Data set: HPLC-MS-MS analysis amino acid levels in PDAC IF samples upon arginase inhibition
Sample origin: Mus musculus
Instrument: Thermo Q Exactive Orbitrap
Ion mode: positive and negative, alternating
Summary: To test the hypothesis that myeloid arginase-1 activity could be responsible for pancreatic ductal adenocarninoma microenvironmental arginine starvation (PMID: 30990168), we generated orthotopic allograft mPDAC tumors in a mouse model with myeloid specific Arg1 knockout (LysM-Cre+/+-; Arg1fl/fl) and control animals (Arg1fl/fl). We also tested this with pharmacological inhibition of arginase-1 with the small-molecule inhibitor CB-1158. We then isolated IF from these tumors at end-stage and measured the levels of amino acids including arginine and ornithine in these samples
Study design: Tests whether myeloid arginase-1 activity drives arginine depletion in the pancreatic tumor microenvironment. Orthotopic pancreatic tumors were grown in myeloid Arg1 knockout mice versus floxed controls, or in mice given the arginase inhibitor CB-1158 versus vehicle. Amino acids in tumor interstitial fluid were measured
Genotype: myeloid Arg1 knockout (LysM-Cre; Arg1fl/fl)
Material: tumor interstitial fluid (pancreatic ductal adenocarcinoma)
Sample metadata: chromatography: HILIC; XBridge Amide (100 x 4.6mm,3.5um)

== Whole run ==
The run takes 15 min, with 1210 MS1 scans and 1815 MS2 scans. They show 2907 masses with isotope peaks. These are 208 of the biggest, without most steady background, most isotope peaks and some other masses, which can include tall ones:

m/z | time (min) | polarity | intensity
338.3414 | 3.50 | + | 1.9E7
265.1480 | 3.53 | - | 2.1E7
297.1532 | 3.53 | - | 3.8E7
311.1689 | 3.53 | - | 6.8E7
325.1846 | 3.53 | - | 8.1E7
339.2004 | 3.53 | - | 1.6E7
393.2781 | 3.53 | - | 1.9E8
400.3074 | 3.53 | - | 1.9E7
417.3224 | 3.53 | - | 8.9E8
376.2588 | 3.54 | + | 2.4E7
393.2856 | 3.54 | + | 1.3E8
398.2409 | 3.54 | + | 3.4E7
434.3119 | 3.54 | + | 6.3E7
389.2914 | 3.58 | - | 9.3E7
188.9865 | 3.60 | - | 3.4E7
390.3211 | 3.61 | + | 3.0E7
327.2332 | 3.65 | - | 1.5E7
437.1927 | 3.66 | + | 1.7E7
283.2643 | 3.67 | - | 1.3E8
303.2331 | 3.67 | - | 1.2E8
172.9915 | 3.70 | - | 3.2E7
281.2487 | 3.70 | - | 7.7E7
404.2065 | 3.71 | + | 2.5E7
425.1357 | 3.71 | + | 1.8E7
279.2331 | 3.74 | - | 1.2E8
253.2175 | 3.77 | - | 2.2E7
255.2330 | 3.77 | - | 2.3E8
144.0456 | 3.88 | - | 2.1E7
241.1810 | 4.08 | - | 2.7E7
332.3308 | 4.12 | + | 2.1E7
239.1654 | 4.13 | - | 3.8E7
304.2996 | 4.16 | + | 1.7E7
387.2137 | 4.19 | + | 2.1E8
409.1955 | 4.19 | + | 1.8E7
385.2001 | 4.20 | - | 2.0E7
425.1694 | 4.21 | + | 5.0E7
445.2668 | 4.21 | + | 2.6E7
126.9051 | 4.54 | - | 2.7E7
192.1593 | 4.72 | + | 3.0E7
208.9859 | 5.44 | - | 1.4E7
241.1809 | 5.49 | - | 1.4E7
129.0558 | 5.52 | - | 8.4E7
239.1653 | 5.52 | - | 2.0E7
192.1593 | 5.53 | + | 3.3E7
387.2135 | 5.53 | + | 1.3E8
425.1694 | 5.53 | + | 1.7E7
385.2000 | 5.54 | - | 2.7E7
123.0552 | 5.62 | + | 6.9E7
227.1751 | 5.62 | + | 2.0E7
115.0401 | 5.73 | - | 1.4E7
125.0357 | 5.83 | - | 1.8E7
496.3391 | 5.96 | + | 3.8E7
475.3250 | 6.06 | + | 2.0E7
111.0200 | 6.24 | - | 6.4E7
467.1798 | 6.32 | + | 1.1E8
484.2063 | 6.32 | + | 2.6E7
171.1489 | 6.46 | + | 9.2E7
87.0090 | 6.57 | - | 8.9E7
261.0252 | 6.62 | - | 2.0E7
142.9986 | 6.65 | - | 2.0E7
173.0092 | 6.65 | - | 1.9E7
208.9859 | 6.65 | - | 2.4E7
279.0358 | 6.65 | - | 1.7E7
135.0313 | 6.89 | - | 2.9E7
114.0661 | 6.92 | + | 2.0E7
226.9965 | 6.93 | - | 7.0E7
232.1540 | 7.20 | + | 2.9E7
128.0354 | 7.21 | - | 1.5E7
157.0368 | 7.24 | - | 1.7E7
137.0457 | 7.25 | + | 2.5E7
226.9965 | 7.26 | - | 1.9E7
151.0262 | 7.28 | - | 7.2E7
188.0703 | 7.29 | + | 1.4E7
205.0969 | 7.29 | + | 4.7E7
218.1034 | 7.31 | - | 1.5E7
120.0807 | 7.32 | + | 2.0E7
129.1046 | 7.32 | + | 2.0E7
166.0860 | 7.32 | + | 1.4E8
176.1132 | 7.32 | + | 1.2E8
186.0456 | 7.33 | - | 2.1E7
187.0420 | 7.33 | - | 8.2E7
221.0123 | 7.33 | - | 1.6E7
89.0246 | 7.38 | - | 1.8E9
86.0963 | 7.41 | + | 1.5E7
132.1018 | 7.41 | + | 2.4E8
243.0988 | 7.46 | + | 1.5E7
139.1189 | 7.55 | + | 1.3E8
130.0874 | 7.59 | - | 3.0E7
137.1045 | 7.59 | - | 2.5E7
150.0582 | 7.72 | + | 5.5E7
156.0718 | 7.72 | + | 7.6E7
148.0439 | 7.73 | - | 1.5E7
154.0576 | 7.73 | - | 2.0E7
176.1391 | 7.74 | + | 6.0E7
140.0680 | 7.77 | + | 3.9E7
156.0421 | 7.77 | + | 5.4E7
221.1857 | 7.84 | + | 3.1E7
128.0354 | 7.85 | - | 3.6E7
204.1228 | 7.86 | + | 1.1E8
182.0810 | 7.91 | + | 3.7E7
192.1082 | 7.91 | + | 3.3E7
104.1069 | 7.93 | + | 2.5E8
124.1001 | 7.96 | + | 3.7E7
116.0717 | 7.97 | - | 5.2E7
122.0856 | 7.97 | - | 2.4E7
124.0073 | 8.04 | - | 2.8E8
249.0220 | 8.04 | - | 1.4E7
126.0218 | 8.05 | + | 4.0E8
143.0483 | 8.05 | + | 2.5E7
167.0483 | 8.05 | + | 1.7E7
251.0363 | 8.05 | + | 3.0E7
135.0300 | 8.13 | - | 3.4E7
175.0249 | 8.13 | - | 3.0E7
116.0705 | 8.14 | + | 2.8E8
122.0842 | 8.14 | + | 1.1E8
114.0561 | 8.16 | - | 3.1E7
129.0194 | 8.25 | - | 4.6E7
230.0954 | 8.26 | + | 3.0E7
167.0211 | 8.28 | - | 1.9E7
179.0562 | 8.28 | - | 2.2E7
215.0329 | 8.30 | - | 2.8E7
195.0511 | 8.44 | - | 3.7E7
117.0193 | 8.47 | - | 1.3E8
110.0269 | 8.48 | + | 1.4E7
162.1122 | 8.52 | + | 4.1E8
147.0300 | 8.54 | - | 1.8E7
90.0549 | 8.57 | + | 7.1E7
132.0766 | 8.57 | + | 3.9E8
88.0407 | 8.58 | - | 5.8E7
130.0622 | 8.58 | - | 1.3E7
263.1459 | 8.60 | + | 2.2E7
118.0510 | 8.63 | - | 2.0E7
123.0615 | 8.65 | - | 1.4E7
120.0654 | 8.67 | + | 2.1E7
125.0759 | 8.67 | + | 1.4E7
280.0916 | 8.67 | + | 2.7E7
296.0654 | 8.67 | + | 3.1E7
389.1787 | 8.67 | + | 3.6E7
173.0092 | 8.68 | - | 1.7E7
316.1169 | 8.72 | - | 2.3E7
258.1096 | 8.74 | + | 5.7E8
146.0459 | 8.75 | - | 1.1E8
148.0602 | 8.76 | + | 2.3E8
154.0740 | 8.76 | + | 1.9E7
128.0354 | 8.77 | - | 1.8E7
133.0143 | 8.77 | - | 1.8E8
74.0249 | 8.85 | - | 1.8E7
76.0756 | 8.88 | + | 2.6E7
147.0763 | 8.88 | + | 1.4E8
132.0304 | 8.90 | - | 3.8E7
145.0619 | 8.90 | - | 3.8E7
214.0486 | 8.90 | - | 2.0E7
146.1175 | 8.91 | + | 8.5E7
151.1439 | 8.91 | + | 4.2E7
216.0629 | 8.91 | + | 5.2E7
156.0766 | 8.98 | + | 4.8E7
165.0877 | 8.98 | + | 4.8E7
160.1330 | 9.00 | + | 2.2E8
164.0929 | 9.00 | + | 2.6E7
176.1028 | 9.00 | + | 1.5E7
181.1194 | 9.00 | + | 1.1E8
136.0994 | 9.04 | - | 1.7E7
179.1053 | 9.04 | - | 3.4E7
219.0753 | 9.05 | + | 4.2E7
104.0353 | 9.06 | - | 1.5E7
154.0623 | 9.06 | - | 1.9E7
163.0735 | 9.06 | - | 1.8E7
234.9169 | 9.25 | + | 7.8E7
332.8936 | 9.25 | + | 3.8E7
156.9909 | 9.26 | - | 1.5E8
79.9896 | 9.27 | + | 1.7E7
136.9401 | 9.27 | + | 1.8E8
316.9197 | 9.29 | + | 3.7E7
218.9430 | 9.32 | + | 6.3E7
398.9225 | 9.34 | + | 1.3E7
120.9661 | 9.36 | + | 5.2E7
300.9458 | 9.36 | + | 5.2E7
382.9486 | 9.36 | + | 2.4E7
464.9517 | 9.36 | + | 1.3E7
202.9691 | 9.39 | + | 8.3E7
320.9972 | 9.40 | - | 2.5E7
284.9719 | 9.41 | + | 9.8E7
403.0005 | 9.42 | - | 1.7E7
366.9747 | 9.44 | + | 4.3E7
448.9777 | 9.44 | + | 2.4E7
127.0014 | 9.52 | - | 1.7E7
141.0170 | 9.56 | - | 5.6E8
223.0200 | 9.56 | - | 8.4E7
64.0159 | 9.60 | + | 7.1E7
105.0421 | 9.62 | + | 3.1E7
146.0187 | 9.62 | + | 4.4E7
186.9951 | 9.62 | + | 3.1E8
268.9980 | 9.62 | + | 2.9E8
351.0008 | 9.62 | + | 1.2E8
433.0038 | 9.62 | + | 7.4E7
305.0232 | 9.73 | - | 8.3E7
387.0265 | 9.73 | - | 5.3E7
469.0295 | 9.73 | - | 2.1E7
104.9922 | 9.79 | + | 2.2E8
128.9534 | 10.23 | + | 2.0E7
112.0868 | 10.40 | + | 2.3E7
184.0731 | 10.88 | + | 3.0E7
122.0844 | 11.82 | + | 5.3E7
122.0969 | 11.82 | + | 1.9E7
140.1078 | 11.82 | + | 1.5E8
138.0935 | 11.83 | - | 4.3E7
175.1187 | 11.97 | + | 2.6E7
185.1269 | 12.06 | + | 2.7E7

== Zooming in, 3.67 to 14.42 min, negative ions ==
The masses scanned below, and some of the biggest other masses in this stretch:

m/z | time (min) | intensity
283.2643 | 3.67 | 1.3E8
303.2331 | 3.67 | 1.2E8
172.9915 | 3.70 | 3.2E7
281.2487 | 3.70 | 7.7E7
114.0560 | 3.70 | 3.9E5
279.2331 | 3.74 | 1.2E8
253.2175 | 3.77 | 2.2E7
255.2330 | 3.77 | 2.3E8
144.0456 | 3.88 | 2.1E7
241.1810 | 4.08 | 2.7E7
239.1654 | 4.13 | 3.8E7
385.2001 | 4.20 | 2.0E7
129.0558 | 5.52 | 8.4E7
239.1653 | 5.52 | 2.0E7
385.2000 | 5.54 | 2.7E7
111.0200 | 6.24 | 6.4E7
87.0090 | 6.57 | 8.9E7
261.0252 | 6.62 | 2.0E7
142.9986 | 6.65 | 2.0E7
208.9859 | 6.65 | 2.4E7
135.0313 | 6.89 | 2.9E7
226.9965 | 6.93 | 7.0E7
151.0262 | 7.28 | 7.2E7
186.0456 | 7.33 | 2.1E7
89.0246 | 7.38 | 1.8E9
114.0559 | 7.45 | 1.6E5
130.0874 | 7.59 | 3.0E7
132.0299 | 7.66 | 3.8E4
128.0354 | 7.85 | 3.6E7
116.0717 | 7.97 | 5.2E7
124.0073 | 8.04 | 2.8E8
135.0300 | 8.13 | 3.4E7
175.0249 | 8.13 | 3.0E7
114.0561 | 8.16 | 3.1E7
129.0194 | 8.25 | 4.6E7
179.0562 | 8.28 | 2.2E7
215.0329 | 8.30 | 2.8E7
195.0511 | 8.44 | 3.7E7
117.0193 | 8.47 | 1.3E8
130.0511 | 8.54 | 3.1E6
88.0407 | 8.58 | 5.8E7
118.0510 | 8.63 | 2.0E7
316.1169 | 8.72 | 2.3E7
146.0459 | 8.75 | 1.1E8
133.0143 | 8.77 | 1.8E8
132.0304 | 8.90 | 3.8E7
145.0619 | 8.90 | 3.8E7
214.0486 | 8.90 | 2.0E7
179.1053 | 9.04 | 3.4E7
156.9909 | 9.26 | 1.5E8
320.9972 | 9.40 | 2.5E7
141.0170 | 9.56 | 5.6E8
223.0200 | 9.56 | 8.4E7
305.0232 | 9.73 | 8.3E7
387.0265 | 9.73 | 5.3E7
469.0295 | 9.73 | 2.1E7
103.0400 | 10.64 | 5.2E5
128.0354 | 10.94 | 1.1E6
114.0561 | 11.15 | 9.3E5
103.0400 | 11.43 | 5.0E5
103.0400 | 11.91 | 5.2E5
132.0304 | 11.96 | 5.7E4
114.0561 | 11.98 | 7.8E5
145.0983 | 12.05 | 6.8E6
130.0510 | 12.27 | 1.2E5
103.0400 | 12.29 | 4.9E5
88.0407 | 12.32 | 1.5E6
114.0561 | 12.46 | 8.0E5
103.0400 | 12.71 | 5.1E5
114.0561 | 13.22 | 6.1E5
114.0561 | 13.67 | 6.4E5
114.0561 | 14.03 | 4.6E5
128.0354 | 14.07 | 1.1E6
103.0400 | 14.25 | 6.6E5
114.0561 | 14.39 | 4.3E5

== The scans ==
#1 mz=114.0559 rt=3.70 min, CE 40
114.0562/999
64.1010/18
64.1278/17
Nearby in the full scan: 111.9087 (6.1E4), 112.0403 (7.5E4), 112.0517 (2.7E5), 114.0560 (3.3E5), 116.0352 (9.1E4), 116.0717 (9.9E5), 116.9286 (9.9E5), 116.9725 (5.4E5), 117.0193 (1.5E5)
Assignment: Ion formula C5H8NO2-; adduct and structure open. A better scan would help confirm this.

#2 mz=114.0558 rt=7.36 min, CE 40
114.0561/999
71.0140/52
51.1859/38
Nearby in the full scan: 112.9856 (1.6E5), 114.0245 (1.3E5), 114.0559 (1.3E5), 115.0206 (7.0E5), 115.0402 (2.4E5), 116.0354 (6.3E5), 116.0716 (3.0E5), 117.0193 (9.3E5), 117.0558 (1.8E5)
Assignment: C5H8NO2-; most likely C5H9NO2 as [M-H]-. No structure assigned. A better scan would help confirm this. Confidence 0.75.

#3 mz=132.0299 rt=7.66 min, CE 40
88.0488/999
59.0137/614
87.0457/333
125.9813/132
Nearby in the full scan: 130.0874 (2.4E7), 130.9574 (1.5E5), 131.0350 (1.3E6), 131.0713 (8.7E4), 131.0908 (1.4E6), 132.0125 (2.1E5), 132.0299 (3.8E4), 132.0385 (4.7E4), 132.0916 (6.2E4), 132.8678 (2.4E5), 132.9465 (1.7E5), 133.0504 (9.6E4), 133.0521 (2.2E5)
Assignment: Ion formula C4H6NO4-; adduct and structure open. A better scan would help confirm this. The spectrum may be mixed.

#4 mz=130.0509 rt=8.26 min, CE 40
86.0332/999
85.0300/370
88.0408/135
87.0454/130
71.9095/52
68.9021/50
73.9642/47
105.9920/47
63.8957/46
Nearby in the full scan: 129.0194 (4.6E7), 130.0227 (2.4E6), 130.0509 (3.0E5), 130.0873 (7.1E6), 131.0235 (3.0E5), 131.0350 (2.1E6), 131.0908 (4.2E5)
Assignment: Ion formula C5H8NO3-; adduct and structure open. A better scan would help confirm this. The spectrum may be mixed.

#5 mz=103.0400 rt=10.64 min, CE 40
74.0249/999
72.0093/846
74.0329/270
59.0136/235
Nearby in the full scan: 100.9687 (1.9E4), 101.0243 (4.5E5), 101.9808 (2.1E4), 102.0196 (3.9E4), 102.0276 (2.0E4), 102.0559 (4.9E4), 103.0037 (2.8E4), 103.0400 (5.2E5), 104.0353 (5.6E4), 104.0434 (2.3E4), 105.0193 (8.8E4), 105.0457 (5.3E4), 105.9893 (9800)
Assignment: C4H7O3-; most likely C4H8O3 as [M-H]-. No structure assigned. Much of the strong signal is not assigned to this ion.

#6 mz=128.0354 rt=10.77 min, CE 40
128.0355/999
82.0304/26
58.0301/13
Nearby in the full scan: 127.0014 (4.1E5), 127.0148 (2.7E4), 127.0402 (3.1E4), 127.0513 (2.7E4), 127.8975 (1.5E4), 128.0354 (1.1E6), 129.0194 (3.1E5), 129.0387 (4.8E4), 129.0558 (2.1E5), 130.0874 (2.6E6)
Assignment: Ion formula C5H6NO3-; adduct and structure open. A better scan would help confirm this. Confidence 0.97.

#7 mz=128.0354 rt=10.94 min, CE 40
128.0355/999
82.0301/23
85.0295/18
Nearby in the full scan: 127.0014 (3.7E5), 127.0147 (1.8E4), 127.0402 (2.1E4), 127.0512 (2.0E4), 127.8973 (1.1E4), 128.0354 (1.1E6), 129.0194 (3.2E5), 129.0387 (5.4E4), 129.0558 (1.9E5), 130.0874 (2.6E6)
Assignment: Ion formula C5H6NO3-; adduct and structure open. A better scan would help confirm this. Confidence 0.98.

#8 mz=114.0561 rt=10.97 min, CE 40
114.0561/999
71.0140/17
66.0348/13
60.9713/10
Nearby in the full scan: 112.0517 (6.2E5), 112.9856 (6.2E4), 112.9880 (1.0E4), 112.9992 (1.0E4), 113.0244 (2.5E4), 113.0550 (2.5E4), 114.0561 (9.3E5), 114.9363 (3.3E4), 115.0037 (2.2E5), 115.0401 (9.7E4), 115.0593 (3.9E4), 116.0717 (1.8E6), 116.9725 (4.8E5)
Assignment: Fragment formulas: 71.0140 C3H3O2-, 66.0348 C4H4N-. C5H8NO2-; most likely C5H9NO2 as [M-H]-. No structure assigned. Confidence 0.89.

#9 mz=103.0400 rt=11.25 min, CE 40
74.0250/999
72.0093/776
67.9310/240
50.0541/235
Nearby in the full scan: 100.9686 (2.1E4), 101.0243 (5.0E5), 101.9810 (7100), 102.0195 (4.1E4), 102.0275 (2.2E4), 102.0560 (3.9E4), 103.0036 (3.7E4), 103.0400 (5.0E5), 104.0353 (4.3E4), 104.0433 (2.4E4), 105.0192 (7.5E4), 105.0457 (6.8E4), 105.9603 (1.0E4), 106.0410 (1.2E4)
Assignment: C4H7O3-; most likely C4H8O3 as [M-H]-. No structure assigned. Much of the strong signal is not assigned to this ion.

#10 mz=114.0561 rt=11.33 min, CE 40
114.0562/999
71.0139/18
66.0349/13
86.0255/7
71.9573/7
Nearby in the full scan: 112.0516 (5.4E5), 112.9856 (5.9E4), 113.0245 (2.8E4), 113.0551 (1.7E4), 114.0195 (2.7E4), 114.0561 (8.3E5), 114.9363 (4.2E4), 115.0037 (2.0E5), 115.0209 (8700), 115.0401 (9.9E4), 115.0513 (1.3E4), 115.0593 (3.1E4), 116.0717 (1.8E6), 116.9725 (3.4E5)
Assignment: Assigned product ions: 86.0255 C3H4NO2-, 71.0139 C3H3O2-, 66.0349 C4H4N-. C5H8NO2-; most likely C5H9NO2 as [M-H]-. No structure assigned. Confidence 0.89.

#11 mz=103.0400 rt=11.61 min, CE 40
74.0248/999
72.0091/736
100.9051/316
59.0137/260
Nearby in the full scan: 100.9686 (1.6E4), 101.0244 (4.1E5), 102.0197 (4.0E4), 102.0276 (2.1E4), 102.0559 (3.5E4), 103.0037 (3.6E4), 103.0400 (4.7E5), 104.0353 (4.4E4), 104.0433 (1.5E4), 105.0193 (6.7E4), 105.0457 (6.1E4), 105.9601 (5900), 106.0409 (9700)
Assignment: C4H7O3-; most likely C4H8O3 as [M-H]-. No structure assigned. Much of the strong signal is not assigned to this ion.

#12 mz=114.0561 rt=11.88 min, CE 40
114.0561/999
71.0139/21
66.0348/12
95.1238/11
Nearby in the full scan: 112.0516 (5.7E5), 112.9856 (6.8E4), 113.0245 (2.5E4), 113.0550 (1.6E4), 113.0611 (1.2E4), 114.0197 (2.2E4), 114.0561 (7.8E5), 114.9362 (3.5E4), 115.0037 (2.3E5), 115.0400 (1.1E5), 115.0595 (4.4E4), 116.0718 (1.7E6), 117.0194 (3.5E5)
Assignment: Fragment formulas: 71.0139 C3H3O2-, 66.0348 C4H4N-. C5H8NO2-; most likely C5H9NO2 as [M-H]-. No structure assigned. Confidence 0.89.
Candidates for C5H9NO2 [M-H]-, with the chance of each: 2-aminocyclobutane-1-carboxylic acid, NC1CCC1C(=O)O: 0.04; 5-iminopent-2-ene-1,3-diol, N=CCC(O)=CCO: 0.03; 2,3-dimethylaziridine-2-carboxylic acid, CC1NC1(C)C(=O)O (in silico): 0.03; something else: 0.90

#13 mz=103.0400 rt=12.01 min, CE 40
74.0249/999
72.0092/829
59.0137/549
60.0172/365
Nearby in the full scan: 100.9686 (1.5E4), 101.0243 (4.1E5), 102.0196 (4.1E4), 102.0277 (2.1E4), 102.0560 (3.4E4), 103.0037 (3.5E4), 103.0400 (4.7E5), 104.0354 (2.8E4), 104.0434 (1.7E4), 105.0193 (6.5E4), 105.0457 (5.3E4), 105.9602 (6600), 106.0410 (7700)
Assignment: C4H7O3-; most likely C4H8O3 as [M-H]-. No structure assigned. Much of the strong signal is not assigned to this ion.

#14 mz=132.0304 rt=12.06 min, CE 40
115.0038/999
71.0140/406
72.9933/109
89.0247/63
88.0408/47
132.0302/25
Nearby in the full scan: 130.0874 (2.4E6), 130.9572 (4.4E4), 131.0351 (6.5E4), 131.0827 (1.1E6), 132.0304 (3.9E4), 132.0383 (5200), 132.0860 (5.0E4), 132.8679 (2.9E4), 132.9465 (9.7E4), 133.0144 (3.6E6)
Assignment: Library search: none. No formula scored well. Losses from the precursor: NH3 to 115.0038. Fragments with one fitting formula: 115.0038 C4H3O4-, 89.0247 C3H5O3-, 72.9933 C2HO3-, 71.0140 C3H3O2-. The spectrum may be mixed.

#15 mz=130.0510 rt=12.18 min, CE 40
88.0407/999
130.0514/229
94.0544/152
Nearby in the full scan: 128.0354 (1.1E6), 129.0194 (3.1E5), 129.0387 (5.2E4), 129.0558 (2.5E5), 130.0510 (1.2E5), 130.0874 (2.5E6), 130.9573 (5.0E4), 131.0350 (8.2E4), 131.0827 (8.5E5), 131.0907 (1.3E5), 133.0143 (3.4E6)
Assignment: Ion formula C5H8NO3-; adduct and structure open. A better scan would help confirm this. Confidence 0.97. The spectrum may be mixed.

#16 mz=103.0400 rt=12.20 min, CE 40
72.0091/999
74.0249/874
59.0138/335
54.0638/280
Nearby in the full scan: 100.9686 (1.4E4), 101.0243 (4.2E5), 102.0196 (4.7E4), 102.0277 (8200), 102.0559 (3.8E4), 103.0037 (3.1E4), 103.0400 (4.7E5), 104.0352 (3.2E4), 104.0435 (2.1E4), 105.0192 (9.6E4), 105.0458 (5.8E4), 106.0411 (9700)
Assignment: C4H7O3-; most likely C4H8O3 as [M-H]-. No structure assigned. Much of the strong signal is not assigned to this ion.

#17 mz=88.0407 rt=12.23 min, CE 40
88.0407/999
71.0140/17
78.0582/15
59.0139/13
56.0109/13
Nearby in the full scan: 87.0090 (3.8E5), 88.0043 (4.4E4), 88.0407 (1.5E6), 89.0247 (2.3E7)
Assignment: Peaks explained: 71.0140 C3H3O2-, 59.0139 C2H3O2-. C3H6NO2-; most likely C3H7NO2 as [M-H]-. No structure assigned. Confidence 0.80.
Candidates for C3H7NO2 [M-H]-, with the chance of each: beta-Alanine, NCCC(=O)O: 0.41; something else: 0.59

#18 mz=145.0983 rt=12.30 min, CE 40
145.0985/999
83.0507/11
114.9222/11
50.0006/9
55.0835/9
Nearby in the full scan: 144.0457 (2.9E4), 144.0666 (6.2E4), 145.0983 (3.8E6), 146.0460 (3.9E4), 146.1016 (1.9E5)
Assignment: Best ion formula, uncertain: C6H13N2O2-.

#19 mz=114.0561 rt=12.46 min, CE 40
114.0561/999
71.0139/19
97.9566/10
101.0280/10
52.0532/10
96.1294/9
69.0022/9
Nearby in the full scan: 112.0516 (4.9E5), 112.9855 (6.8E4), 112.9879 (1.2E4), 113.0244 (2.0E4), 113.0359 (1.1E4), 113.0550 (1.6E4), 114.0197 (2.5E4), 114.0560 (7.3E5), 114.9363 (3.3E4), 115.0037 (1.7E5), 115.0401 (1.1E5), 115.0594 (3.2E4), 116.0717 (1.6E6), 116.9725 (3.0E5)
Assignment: Ion formula C5H8NO2-; adduct and structure open. A better scan would help confirm this.

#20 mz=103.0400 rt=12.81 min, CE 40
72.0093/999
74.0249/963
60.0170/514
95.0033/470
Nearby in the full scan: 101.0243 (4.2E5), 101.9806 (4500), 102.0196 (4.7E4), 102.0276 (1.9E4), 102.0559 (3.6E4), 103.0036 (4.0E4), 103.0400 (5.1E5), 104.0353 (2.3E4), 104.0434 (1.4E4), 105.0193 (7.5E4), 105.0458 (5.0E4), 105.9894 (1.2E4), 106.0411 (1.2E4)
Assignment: Ion formula C4H7O3-; adduct and structure open. Much of the strong signal is not assigned to this ion.

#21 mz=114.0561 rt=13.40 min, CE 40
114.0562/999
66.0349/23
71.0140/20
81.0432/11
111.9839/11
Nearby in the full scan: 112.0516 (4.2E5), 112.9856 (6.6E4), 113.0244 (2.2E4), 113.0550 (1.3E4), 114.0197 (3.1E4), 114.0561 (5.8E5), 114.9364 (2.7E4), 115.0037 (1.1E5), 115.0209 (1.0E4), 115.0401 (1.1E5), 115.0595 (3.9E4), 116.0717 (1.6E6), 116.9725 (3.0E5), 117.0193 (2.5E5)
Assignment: Assigned product ions: 71.0140 C3H3O2-, 66.0349 C4H4N-. C5H8NO2-; most likely C5H9NO2 as [M-H]-. No structure assigned. Confidence 0.88.

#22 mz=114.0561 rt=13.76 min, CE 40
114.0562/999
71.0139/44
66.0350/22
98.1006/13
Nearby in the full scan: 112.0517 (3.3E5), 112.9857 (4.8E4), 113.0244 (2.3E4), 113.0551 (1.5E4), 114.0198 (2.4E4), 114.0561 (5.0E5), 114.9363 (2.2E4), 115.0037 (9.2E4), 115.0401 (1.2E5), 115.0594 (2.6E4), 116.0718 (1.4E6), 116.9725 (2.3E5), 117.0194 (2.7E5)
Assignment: Fragments: 71.0139 C3H3O2-, 66.0350 C4H4N-. C5H8NO2-; most likely C5H9NO2 as [M-H]-. No structure assigned. Confidence 0.88.

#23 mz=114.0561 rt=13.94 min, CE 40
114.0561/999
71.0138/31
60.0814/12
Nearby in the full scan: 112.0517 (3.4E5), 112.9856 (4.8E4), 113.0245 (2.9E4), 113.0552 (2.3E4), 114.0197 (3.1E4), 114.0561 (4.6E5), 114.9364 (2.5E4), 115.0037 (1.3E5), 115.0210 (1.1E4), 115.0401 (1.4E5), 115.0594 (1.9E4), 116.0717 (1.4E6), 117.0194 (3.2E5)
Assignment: C5H8NO2-; most likely C5H9NO2 as [M-H]-. No structure assigned. A better scan would help confirm this. Confidence 0.82.

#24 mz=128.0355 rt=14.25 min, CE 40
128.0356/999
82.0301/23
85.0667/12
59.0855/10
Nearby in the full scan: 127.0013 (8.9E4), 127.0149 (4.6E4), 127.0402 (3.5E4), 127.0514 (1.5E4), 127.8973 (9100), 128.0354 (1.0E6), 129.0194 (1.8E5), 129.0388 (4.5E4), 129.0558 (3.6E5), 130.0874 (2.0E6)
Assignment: Best ion formula, uncertain: C5H6NO3-. Confidence 0.54.

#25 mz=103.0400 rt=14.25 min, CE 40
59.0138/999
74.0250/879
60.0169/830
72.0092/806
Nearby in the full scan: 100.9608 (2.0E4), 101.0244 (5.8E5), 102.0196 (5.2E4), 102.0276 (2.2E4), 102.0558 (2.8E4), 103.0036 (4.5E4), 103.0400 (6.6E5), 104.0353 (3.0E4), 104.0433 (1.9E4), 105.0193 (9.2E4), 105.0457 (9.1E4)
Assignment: C4H7O3-; most likely C4H8O3 as [M-H]-. No structure assigned. Much of the strong signal is not assigned to this ion.

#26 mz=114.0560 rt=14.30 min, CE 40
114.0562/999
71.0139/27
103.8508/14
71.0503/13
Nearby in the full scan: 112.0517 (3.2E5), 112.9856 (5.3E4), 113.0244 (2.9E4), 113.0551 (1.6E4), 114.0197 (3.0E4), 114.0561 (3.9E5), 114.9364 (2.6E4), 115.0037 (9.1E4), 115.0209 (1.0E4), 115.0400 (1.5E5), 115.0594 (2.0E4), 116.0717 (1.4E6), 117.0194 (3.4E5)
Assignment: Fragments: 71.0503 C4H7O-, 71.0139 C3H3O2-. C5H8NO2-; most likely C5H9NO2 as [M-H]-. No structure assigned. Confidence 0.86.

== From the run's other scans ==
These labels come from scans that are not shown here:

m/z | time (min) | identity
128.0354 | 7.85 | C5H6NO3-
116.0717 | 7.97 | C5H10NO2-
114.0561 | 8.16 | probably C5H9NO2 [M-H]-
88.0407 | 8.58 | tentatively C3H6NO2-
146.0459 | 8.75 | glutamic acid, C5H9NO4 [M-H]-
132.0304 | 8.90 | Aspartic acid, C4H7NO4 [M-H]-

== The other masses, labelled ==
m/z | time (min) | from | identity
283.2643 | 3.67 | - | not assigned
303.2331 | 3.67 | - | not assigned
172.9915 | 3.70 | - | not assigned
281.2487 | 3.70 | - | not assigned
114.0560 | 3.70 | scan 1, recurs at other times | probably C5H8NO2- (perhaps background, or a peak's tail)
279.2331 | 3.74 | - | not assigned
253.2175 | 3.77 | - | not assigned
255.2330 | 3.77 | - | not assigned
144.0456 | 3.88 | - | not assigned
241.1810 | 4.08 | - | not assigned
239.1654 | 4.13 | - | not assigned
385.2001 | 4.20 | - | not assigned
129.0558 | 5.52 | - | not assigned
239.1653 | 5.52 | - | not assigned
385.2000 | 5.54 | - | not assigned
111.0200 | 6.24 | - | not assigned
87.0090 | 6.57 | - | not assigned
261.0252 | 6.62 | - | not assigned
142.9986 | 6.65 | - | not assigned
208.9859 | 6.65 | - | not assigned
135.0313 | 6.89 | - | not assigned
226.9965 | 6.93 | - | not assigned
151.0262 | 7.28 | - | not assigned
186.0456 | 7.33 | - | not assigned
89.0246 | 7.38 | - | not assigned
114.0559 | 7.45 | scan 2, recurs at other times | probably C5H9NO2 [M-H]- (perhaps background, or a peak's tail)
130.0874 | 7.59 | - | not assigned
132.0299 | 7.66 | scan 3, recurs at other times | probably C4H6NO4- (the spectrum may be mixed) (perhaps background, or a peak's tail)
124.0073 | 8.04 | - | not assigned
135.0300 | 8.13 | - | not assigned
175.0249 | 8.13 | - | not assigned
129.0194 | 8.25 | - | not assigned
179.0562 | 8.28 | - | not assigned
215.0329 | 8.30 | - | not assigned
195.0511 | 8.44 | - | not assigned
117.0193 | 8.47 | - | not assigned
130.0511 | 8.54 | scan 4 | probably C5H8NO3- (the spectrum may be mixed)
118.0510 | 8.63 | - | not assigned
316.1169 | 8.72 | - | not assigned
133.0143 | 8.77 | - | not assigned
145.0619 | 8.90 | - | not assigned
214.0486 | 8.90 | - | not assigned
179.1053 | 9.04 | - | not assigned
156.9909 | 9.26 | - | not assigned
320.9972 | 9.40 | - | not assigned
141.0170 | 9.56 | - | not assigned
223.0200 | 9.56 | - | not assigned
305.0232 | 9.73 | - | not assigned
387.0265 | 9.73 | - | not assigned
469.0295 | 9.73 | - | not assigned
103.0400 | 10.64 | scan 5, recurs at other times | probably C4H8O3 [M-H]- (the spectrum may be mixed) (perhaps background, or a peak's tail)
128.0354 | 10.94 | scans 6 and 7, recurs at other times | probably C5H6NO3- (perhaps background, or a peak's tail)
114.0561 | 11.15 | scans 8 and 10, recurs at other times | probably C5H9NO2 [M-H]- (perhaps background, or a peak's tail)
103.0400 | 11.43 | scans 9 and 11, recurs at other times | probably C4H8O3 [M-H]- (the spectrum may be mixed) (perhaps background, or a peak's tail)
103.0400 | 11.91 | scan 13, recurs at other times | probably C4H8O3 [M-H]- (the spectrum may be mixed) (perhaps background, or a peak's tail)
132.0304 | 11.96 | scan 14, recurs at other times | not assigned (perhaps background, or a peak's tail)
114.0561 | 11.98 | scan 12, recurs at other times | probably C5H9NO2 [M-H]- (perhaps background, or a peak's tail)
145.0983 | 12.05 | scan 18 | tentatively C6H13N2O2-
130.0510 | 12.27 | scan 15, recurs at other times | probably C5H8NO3- (the spectrum may be mixed) (perhaps background, or a peak's tail)
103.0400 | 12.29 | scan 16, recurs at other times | probably C4H8O3 [M-H]- (the spectrum may be mixed) (perhaps background, or a peak's tail)
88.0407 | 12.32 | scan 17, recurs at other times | probably C3H7NO2 [M-H]- (perhaps background, or a peak's tail)
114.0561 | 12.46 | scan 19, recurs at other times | probably C5H8NO2- (perhaps background, or a peak's tail)
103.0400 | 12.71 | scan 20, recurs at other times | probably C4H7O3- (the spectrum may be mixed) (perhaps background, or a peak's tail)
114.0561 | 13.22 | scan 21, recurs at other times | probably C5H9NO2 [M-H]- (perhaps background, or a peak's tail)
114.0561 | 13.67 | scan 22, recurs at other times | probably C5H9NO2 [M-H]- (perhaps background, or a peak's tail)
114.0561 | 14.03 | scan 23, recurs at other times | probably C5H9NO2 [M-H]- (perhaps background, or a peak's tail)
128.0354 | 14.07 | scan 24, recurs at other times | tentatively C5H6NO3- (perhaps background, or a peak's tail)
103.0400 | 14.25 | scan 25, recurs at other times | probably C4H8O3 [M-H]- (the spectrum may be mixed) (perhaps background, or a peak's tail)
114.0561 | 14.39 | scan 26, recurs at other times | probably C5H9NO2 [M-H]- (perhaps background, or a peak's tail)